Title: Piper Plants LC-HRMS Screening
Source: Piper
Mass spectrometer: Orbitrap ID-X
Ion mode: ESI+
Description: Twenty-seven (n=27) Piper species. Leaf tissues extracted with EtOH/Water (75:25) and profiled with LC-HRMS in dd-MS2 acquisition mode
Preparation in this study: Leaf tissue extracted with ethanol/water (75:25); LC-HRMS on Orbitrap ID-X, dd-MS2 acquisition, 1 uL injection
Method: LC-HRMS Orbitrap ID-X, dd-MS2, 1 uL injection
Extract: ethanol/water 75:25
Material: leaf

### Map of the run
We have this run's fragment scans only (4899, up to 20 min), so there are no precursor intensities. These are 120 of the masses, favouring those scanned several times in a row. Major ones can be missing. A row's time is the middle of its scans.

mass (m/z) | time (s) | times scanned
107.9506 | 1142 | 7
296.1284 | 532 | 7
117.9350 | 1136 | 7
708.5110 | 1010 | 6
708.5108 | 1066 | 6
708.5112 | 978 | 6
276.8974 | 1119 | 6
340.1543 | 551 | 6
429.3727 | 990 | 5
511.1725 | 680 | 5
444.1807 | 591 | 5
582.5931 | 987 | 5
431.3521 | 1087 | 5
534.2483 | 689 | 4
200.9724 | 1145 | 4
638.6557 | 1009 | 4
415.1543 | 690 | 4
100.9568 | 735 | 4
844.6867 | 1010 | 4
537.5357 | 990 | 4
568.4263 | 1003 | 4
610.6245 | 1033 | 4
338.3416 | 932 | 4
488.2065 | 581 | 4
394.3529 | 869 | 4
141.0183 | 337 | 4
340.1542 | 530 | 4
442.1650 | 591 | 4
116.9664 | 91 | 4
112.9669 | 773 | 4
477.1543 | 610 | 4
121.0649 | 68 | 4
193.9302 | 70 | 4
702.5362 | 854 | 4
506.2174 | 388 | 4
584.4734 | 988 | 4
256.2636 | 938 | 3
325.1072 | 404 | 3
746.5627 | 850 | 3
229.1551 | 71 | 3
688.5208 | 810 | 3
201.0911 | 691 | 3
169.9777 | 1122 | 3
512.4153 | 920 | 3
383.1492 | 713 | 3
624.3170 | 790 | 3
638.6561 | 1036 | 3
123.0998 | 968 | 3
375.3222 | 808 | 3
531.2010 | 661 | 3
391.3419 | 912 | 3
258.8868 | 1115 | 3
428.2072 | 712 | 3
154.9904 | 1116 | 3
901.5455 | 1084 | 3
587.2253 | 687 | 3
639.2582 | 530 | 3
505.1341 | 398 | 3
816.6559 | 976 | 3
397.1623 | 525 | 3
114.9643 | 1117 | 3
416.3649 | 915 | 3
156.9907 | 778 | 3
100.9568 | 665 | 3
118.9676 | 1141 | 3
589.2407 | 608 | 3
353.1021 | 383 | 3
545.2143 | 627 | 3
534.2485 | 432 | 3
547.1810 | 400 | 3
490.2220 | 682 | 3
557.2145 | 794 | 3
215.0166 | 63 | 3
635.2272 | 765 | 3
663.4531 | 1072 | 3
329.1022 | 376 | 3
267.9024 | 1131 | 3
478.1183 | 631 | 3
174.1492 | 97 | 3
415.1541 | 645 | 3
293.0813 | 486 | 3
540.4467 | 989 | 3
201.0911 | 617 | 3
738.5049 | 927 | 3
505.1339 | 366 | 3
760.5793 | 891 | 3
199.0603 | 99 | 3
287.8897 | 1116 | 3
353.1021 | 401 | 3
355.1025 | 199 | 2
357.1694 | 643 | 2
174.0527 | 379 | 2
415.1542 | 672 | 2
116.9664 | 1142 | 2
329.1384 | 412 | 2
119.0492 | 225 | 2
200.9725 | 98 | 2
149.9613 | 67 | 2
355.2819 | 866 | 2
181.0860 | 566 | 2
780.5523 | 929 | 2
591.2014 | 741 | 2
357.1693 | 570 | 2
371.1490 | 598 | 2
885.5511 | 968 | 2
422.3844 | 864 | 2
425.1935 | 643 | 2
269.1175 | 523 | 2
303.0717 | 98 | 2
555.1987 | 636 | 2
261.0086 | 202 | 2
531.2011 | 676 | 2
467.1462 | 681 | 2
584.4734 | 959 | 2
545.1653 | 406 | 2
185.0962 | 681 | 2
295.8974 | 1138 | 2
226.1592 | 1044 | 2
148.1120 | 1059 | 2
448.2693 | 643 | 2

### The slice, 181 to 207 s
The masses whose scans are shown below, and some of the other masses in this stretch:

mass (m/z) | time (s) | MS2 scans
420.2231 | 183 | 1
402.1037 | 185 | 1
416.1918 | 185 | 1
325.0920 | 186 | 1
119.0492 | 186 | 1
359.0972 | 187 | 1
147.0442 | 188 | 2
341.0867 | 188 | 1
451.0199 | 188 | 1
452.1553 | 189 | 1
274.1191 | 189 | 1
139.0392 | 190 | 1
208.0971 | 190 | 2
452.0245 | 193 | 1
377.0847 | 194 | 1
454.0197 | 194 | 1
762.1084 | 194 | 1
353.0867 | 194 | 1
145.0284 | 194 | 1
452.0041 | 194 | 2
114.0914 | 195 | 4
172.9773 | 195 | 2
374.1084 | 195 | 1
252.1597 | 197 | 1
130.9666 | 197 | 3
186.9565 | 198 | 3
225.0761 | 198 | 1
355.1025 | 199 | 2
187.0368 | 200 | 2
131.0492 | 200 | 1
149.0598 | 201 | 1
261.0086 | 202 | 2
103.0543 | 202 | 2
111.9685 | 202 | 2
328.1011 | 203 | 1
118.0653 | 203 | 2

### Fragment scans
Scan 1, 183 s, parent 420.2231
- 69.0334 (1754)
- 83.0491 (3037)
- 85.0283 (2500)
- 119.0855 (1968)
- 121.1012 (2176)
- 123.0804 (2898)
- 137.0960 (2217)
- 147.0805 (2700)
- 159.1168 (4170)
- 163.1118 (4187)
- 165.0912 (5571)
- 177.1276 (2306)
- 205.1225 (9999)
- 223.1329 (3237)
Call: Ion C19H34NO9+, likely [M+NH4]+ of C19H30O9; structure open.
Peaks: m/z 69.0334 C4H5O+ | m/z 83.0491 C5H7O+ | m/z 85.0283 C4H5O2+ | m/z 119.0855 C9H11+ | m/z 121.1012 C9H13+ | m/z 123.0804 C8H11O+ | m/z 137.0960 C9H13O+ | m/z 147.0805 C10H11O+ | m/z 159.1168 C12H15+ | m/z 163.1118 C11H15O+ | m/z 165.0912 C10H13O2+ | m/z 177.1276 C12H17O+ | m/z 205.1225 C13H17O2+ | m/z 223.1329 C13H19O3+

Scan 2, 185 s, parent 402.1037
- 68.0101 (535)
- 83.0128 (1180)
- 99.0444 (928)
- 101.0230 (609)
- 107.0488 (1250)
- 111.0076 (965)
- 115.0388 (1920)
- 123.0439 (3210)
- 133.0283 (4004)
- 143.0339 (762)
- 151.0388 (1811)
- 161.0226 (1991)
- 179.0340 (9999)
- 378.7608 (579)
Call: Ion formula probably C16H20NO11+.
Peaks: m/z 83.0128 C4H3O2+ | m/z 99.0444 C5H7O2+ | m/z 101.0230 C4H5O3+ | m/z 107.0488 C7H7O+ | m/z 111.0076 C5H3O3+ | m/z 115.0388 C5H7O3+ | m/z 123.0439 C7H7O2+ | m/z 133.0283 C8H5O2+ | m/z 143.0339 C6H7O4+ | m/z 151.0388 C8H7O3+ | m/z 161.0226 C9H5O3+ | m/z 179.0340 C9H7O4+

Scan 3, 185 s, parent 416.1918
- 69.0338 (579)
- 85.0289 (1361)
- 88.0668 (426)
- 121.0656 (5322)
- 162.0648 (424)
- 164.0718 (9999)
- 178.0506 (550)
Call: By mass alone: 85.0289 C4H5O2+, 69.0338 C4H5O+. Formula: undetermined. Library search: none.

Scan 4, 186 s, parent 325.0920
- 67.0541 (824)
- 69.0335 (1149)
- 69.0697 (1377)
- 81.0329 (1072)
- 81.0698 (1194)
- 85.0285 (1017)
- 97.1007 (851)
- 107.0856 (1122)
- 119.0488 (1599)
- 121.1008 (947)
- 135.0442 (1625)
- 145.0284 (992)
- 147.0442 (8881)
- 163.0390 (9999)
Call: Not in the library, but it fragments like 1,3,4-trihydroxy-5-[(E)-3-(4-hydroxyphenyl)prop-2-enoyl]oxycyclohexane-1-carboxylic acid (O=C(C=Cc1ccc(O)cc1)OC1CC(O)(C(=O)O)CC(O)C1O) offset by -14.0157 = -CH2. So [M+H]+ of C15H16O8. The link is tentative.
Peaks: m/z 67.0541 C5H7+ | m/z 69.0335 C4H5O+ | m/z 69.0697 C5H9+ | m/z 81.0698 C6H9+ | m/z 85.0285 C4H5O2+ | m/z 97.1007 C7H13+ | m/z 107.0856 C8H11+ | m/z 119.0488 C8H7O+ | m/z 121.1008 C9H13+ | m/z 145.0284 C9H5O2+ | m/z 147.0442 C9H7O2+ | m/z 163.0390 C9H7O3+

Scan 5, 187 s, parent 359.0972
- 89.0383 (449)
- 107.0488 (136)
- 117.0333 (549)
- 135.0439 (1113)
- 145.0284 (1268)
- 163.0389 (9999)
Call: The ion is C15H19O10+.
Peaks: m/z 89.0383 C7H5+ | m/z 117.0333 C8H5O+ | m/z 135.0439 C8H7O2+ | m/z 145.0284 C9H5O2+ | m/z 163.0389 C9H7O3+

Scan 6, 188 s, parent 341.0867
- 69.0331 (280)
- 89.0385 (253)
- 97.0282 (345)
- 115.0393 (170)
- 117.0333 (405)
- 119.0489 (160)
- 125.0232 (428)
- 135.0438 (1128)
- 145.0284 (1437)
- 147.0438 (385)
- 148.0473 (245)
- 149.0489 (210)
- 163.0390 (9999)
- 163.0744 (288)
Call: The ion is C15H17O9+.
Peaks: m/z 117.0333 C8H5O+ | m/z 125.0232 C6H5O3+ | m/z 135.0438 C8H7O2+ | m/z 145.0284 C9H5O2+ | m/z 163.0390 C9H7O3+

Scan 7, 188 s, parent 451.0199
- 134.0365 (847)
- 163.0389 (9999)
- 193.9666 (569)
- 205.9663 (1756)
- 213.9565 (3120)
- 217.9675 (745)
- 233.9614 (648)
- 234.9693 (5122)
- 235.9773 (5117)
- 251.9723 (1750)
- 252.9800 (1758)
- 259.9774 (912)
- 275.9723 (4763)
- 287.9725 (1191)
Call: Likely inorganic or metal-containing ion.

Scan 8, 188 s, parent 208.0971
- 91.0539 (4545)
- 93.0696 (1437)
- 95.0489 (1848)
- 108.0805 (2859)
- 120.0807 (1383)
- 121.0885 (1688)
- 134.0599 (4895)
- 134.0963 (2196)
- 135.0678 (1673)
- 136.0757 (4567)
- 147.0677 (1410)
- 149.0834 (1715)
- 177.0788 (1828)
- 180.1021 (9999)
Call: Ion C11H14NO3+, likely [M+H]+ of C11H13NO3; structure open.
Peaks: m/z 91.0539 C7H7+ | m/z 93.0696 C7H9+ | m/z 95.0489 C6H7O+ | m/z 108.0805 C7H10N+ | m/z 120.0807 C8H10N+ (loss of C3H4O3) | m/z 121.0885 C8H11N+• | m/z 134.0599 C8H8NO+ (loss of C3H6O2) | m/z 134.0963 C9H12N+ (loss of C2H2O3) | m/z 135.0678 C8H9NO+• | m/z 136.0757 C8H10NO+ (loss of C3H4O2) | m/z 147.0677 C9H9NO+• | m/z 149.0834 C9H11NO+• | m/z 177.0788 C10H11NO2+• | m/z 180.1021 C10H14NO2+ (loss of CO)

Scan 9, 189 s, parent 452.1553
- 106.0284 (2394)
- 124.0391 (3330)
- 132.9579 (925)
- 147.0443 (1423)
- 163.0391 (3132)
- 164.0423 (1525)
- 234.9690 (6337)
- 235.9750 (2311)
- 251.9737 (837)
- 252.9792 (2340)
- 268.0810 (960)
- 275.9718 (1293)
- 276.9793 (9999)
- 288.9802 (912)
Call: By mass alone: 124.0391 C6H6NO2+. Formula: undetermined. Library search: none.

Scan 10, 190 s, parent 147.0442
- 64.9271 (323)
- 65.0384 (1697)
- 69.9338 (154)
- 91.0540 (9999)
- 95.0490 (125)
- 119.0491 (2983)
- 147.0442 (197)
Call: The ion is C9H7O2+.
Peaks: m/z 65.0384 C5H5+ (loss of C4H2O2) | m/z 91.0540 C7H7+ (loss of C2O2) | m/z 119.0491 C8H7O+ (loss of CO) | m/z 147.0442 C9H7O2+ precursor

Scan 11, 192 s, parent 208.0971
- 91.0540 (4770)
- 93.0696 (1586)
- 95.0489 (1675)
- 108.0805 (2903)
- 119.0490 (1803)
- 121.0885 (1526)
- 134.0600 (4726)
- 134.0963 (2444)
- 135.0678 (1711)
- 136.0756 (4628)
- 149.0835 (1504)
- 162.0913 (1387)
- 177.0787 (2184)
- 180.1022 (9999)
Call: Ion C11H14NO3+, likely [M+H]+ of C11H13NO3; structure open.
Peaks: m/z 91.0540 C7H7+ | m/z 93.0696 C7H9+ | m/z 95.0489 C6H7O+ | m/z 108.0805 C7H10N+ | m/z 119.0490 C8H7O+ (loss of C3H7NO2) | m/z 121.0885 C8H11N+• | m/z 134.0600 C8H8NO+ (loss of C3H6O2) | m/z 134.0963 C9H12N+ (loss of C2H2O3) | m/z 135.0678 C8H9NO+• | m/z 136.0756 C8H10NO+ (loss of C3H4O2) | m/z 149.0835 C9H11NO+• | m/z 162.0913 C10H12NO+ (loss of CH2O2) | m/z 177.0787 C10H11NO2+• | m/z 180.1022 C10H14NO2+ (loss of CO)

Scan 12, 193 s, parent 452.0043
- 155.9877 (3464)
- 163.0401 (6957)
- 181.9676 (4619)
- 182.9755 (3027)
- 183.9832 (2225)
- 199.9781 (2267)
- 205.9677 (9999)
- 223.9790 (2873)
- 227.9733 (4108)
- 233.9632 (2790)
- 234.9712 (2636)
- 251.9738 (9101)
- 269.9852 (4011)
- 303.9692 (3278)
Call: Likely inorganic or metal-containing ion.

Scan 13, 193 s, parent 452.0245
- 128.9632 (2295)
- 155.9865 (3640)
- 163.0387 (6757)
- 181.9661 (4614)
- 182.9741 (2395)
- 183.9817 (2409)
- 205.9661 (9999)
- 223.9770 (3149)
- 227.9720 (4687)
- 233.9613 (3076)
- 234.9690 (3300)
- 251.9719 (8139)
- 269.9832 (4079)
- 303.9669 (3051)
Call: Likely inorganic or metal-containing ion.

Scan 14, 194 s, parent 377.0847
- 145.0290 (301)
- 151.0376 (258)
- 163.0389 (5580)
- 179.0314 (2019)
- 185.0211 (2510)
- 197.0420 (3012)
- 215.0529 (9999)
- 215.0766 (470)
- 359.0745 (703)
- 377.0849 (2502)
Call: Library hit: Chlorogenic Acid; C16H18O9; [M+Na]+; O=C(C=Cc1ccc(O)c(O)c1)OC1CC(O)(C(=O)O)CC(O)C1O. Belongs to Organic oxygen compounds > Organooxygen compounds.
Peaks: m/z 163.0389 C9H7O3+ caffeoyl acylium | m/z 179.0314 C7H8NaO4+ | m/z 185.0211 C9H6NaO3+ | m/z 197.0420 C7H10NaO5+ | m/z 215.0529 C7H12NaO6+ | m/z 359.0745 C16H16NaO8+ (loss of H2O) | m/z 377.0849 C16H18NaO9+ precursor

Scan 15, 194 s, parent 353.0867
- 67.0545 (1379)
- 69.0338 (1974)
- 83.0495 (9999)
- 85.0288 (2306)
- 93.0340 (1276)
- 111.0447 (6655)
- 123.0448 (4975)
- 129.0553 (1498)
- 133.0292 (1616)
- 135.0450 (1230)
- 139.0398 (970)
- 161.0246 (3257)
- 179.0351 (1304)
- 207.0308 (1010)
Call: By mass alone: 85.0288 C4H5O2+, 83.0495 C5H7O+, 69.0338 C4H5O+, 67.0545 C5H7+. Formula: undetermined. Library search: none.

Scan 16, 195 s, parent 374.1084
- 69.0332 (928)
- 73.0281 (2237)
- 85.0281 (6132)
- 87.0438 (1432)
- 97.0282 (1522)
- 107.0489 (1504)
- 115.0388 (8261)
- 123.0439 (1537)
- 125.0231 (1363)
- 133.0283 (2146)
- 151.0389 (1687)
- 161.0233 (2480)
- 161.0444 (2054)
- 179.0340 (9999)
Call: Ion formula probably C15H20NO10+.
Peaks: m/z 69.0332 C4H5O+ | m/z 73.0281 C3H5O2+ | m/z 85.0281 C4H5O2+ | m/z 87.0438 C4H7O2+ | m/z 97.0282 C5H5O2+ | m/z 107.0489 C7H7O+ | m/z 115.0388 C5H7O3+ | m/z 123.0439 C7H7O2+ | m/z 125.0231 C6H5O3+ | m/z 133.0283 C8H5O2+ | m/z 151.0389 C8H7O3+ | m/z 161.0233 C9H5O3+ | m/z 161.0444 C6H9O5+ | m/z 179.0340 C9H7O4+

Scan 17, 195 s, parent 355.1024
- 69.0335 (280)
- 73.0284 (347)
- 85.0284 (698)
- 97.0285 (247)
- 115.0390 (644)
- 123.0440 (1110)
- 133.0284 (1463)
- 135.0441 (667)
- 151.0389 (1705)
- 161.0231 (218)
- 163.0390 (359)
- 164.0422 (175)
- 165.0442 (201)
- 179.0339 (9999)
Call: The ion is C16H19O9+. Class: Coumarins and derivatives.
Peaks: m/z 85.0284 C4H5O2+ | m/z 115.0390 C5H7O3+ | m/z 123.0440 C7H7O2+ | m/z 133.0284 C8H5O2+ | m/z 135.0441 C8H7O2+ | m/z 151.0389 C8H7O3+ | m/z 179.0339 C9H7O4+

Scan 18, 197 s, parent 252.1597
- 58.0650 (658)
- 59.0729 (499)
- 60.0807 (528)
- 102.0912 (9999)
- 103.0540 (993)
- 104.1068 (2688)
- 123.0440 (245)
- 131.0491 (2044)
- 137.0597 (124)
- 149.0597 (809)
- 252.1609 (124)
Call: Ion C14H22NO3+, likely [M]+ of C14H22NO3; structure open.
Peaks: m/z 58.0650 C3H8N+ | m/z 60.0807 C3H10N+ | m/z 102.0912 C5H12NO+ | m/z 103.0540 C8H7+ | m/z 104.1068 C5H14NO+ | m/z 131.0491 C9H7O+ | m/z 149.0597 C9H9O2+ | m/z 252.1609 C14H22NO3+ precursor
Possible structures for C14H22NO3 [M]+ (probability): C[N+](C)(C)CCOCC=Cc1ccc(O)c(O)c1 (in silico), p=0.11 | something else, p=0.89

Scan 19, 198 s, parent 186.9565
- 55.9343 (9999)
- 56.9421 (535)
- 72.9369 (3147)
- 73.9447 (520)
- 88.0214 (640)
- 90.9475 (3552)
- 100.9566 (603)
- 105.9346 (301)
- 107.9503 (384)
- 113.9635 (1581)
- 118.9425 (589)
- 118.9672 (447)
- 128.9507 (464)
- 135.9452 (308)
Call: Likely inorganic or metal-containing ion.

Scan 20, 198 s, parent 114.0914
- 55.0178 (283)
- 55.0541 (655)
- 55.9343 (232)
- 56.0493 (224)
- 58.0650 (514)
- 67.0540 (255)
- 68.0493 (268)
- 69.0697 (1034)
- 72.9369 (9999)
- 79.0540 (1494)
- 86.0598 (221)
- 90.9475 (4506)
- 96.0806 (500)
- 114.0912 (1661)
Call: The ion is C6H12NO+. Some main peaks are unassigned, so the spectrum may be mixed.

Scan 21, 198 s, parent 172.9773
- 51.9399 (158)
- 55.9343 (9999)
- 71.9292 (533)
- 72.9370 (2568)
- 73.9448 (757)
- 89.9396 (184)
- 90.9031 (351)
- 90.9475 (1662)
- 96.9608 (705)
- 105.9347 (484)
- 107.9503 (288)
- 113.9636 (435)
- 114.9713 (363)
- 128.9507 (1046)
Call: Likely inorganic or metal-containing ion.

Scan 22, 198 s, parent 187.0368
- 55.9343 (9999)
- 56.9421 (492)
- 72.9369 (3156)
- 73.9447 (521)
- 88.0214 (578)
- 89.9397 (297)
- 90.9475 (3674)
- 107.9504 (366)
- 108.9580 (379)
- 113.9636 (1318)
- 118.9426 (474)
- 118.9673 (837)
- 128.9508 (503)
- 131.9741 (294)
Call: Likely inorganic or metal-containing ion.

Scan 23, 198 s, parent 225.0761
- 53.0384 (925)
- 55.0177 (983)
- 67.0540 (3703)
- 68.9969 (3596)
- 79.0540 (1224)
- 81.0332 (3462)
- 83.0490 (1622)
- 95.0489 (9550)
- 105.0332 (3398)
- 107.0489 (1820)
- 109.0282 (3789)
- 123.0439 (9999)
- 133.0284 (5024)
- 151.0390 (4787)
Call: The ion is C11H13O5+.
Peaks: m/z 53.0384 C4H5+ | m/z 55.0177 C3H3O+ | m/z 67.0540 C5H7+ | m/z 68.9969 C3HO2+ | m/z 79.0540 C6H7+ | m/z 81.0332 C5H5O+ | m/z 83.0490 C5H7O+ | m/z 95.0489 C6H7O+ | m/z 105.0332 C7H5O+ | m/z 107.0489 C7H7O+ | m/z 109.0282 C6H5O2+ | m/z 123.0439 C7H7O2+ | m/z 133.0284 C8H5O2+ (loss of C3H8O3) | m/z 151.0390 C8H7O3+ (loss of C3H6O2)

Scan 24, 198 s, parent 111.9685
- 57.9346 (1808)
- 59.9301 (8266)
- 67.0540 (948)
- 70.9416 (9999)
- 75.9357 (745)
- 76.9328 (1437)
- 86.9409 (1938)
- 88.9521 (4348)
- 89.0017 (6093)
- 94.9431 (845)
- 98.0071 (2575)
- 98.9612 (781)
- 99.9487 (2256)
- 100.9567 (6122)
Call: Likely inorganic or metal-containing ion.

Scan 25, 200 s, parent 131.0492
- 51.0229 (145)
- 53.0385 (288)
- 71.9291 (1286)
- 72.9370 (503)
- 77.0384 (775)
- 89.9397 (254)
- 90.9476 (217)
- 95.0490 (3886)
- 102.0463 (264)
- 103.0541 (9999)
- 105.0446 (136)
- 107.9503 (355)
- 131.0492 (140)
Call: The ion is C9H7O+.
Peaks: m/z 77.0384 C6H5+ (loss of C3H2O) | m/z 103.0541 C8H7+ (loss of CO) | m/z 131.0492 C9H7O+ precursor

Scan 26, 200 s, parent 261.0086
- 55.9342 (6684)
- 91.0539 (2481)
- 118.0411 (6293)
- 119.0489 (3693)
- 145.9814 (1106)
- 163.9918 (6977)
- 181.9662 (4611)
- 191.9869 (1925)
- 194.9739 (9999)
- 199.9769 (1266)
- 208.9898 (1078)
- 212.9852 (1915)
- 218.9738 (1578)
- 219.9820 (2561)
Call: Likely inorganic or metal-containing ion.

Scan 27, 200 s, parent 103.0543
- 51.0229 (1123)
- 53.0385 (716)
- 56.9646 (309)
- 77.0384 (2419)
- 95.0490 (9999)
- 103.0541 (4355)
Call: The ion is C8H7+. Some main peaks are unassigned, so the spectrum may be mixed.

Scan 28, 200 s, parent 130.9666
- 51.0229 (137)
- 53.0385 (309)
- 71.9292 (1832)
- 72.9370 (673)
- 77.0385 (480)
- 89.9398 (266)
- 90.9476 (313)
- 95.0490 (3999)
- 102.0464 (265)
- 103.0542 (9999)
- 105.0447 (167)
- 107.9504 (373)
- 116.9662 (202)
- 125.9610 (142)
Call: Likely inorganic or metal-containing ion. A better scan would help confirm this.

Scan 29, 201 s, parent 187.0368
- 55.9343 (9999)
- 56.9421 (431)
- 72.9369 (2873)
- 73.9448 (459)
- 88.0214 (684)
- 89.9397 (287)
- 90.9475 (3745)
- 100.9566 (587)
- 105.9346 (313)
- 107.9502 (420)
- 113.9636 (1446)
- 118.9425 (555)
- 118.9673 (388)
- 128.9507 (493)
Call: Likely inorganic or metal-containing ion.

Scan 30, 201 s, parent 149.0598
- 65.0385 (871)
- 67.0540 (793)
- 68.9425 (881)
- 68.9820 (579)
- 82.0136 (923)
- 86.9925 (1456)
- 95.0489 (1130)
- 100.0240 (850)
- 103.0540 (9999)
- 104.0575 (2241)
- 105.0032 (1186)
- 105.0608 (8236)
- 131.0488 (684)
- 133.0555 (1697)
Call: Ion C9H9O2+, likely [M+H]+ of C9H8O2; structure open. Some main peaks are unassigned, so the spectrum may be mixed.

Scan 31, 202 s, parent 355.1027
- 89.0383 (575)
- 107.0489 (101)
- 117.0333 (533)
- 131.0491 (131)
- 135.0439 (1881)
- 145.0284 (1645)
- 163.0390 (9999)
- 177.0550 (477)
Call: Putatively Chlorogenic Acid (C16H18O9, [M+H]+): O=C(C=Cc1ccc(O)c(O)c1)OC1CC(O)(C(=O)O)CC(O)C1O The isomer Cryptochlorogenic acid (O=C(C=Cc1ccc(O)c(O)c1)OC1C(O)CC(O)(C(=O)O)CC1O) fits about as well. Compound class: Organooxygen compounds.
Peaks: m/z 89.0383 C7H5+ | m/z 107.0489 C7H7O+ | m/z 117.0333 C8H5O+ | m/z 135.0439 C8H7O2+ | m/z 145.0284 C9H5O2+ | m/z 163.0390 C9H7O3+

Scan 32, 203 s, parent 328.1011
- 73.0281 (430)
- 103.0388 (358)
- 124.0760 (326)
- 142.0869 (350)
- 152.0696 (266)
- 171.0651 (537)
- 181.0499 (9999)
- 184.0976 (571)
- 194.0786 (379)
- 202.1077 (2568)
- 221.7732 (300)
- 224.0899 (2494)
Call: Ion formula probably C12H19NNaO8+. This ion alone may not settle the call.
Peaks: m/z 73.0281 C3H5O2+ | m/z 171.0651 C8H11O4+ | m/z 181.0499 C9H9O4+ | m/z 202.1077 C9H16NO4+ | m/z 224.0899 C9H15NNaO4+

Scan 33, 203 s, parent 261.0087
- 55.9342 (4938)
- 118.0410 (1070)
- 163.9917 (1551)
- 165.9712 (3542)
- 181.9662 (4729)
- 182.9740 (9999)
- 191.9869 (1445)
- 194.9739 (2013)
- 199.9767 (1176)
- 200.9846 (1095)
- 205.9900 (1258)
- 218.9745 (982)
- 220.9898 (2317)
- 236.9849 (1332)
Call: Likely inorganic or metal-containing ion.

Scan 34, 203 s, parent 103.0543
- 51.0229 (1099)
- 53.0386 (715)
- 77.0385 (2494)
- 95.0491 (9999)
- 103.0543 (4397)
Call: The ion is C8H7+. Some main peaks are unassigned, so the spectrum may be mixed.

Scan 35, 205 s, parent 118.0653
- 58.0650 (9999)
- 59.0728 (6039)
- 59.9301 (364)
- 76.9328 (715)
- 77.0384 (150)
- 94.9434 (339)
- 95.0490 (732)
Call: The ion is C8H8N+.

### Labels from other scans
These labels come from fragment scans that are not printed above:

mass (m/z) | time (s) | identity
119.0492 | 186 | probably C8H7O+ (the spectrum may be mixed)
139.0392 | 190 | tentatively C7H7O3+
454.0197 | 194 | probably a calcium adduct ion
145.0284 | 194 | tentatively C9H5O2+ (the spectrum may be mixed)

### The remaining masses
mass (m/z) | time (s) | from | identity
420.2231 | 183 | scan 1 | probably C19H30O9 [M+NH4]+
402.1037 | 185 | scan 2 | tentatively C16H20NO11+
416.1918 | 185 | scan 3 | not assigned
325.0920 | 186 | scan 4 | probably C15H16O8 [M+H]+
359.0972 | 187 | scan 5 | C15H19O10+
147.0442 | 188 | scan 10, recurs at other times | C9H7O2+ (perhaps background, or a peak's tail)
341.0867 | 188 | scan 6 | C15H17O9+
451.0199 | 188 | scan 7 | probably an inorganic or metal-containing ion
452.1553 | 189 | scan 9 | not assigned
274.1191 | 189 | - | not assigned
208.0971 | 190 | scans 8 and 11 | probably C11H13NO3 [M+H]+
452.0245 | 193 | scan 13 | probably an inorganic or metal-containing ion
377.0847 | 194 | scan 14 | putatively Chlorogenic Acid, C16H18O9 [M+Na]+
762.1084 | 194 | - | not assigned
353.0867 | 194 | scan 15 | not assigned
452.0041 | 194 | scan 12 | probably an inorganic or metal-containing ion
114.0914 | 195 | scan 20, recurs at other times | probably C6H12NO+ (the spectrum may be mixed) (perhaps background, or a peak's tail)
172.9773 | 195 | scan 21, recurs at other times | probably an inorganic or metal-containing ion (perhaps background, or a peak's tail)
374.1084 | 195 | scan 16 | tentatively C15H20NO10+
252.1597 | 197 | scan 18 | probably C14H22NO3 [M]+
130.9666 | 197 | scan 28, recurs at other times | probably an inorganic or metal-containing ion (perhaps background, or a peak's tail)
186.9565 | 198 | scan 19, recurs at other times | probably an inorganic or metal-containing ion (perhaps background, or a peak's tail)
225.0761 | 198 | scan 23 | C11H13O5+
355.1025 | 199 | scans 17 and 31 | putatively Chlorogenic Acid or an isomer, C16H18O9 [M+H]+
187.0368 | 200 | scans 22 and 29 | probably an inorganic or metal-containing ion
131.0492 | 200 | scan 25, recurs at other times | C9H7O+ (perhaps background, or a peak's tail)
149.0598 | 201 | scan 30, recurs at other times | probably C9H8O2 [M+H]+ (the spectrum may be mixed) (perhaps background, or a peak's tail)
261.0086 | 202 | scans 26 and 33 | probably an inorganic or metal-containing ion
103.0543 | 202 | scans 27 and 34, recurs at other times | probably C8H7+ (the spectrum may be mixed) (perhaps background, or a peak's tail)
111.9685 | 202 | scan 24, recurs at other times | probably an inorganic or metal-containing ion (perhaps background, or a peak's tail)
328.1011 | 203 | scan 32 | tentatively C12H19NNaO8+
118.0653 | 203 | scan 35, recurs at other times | probably C8H8N+ (perhaps background, or a peak's tail)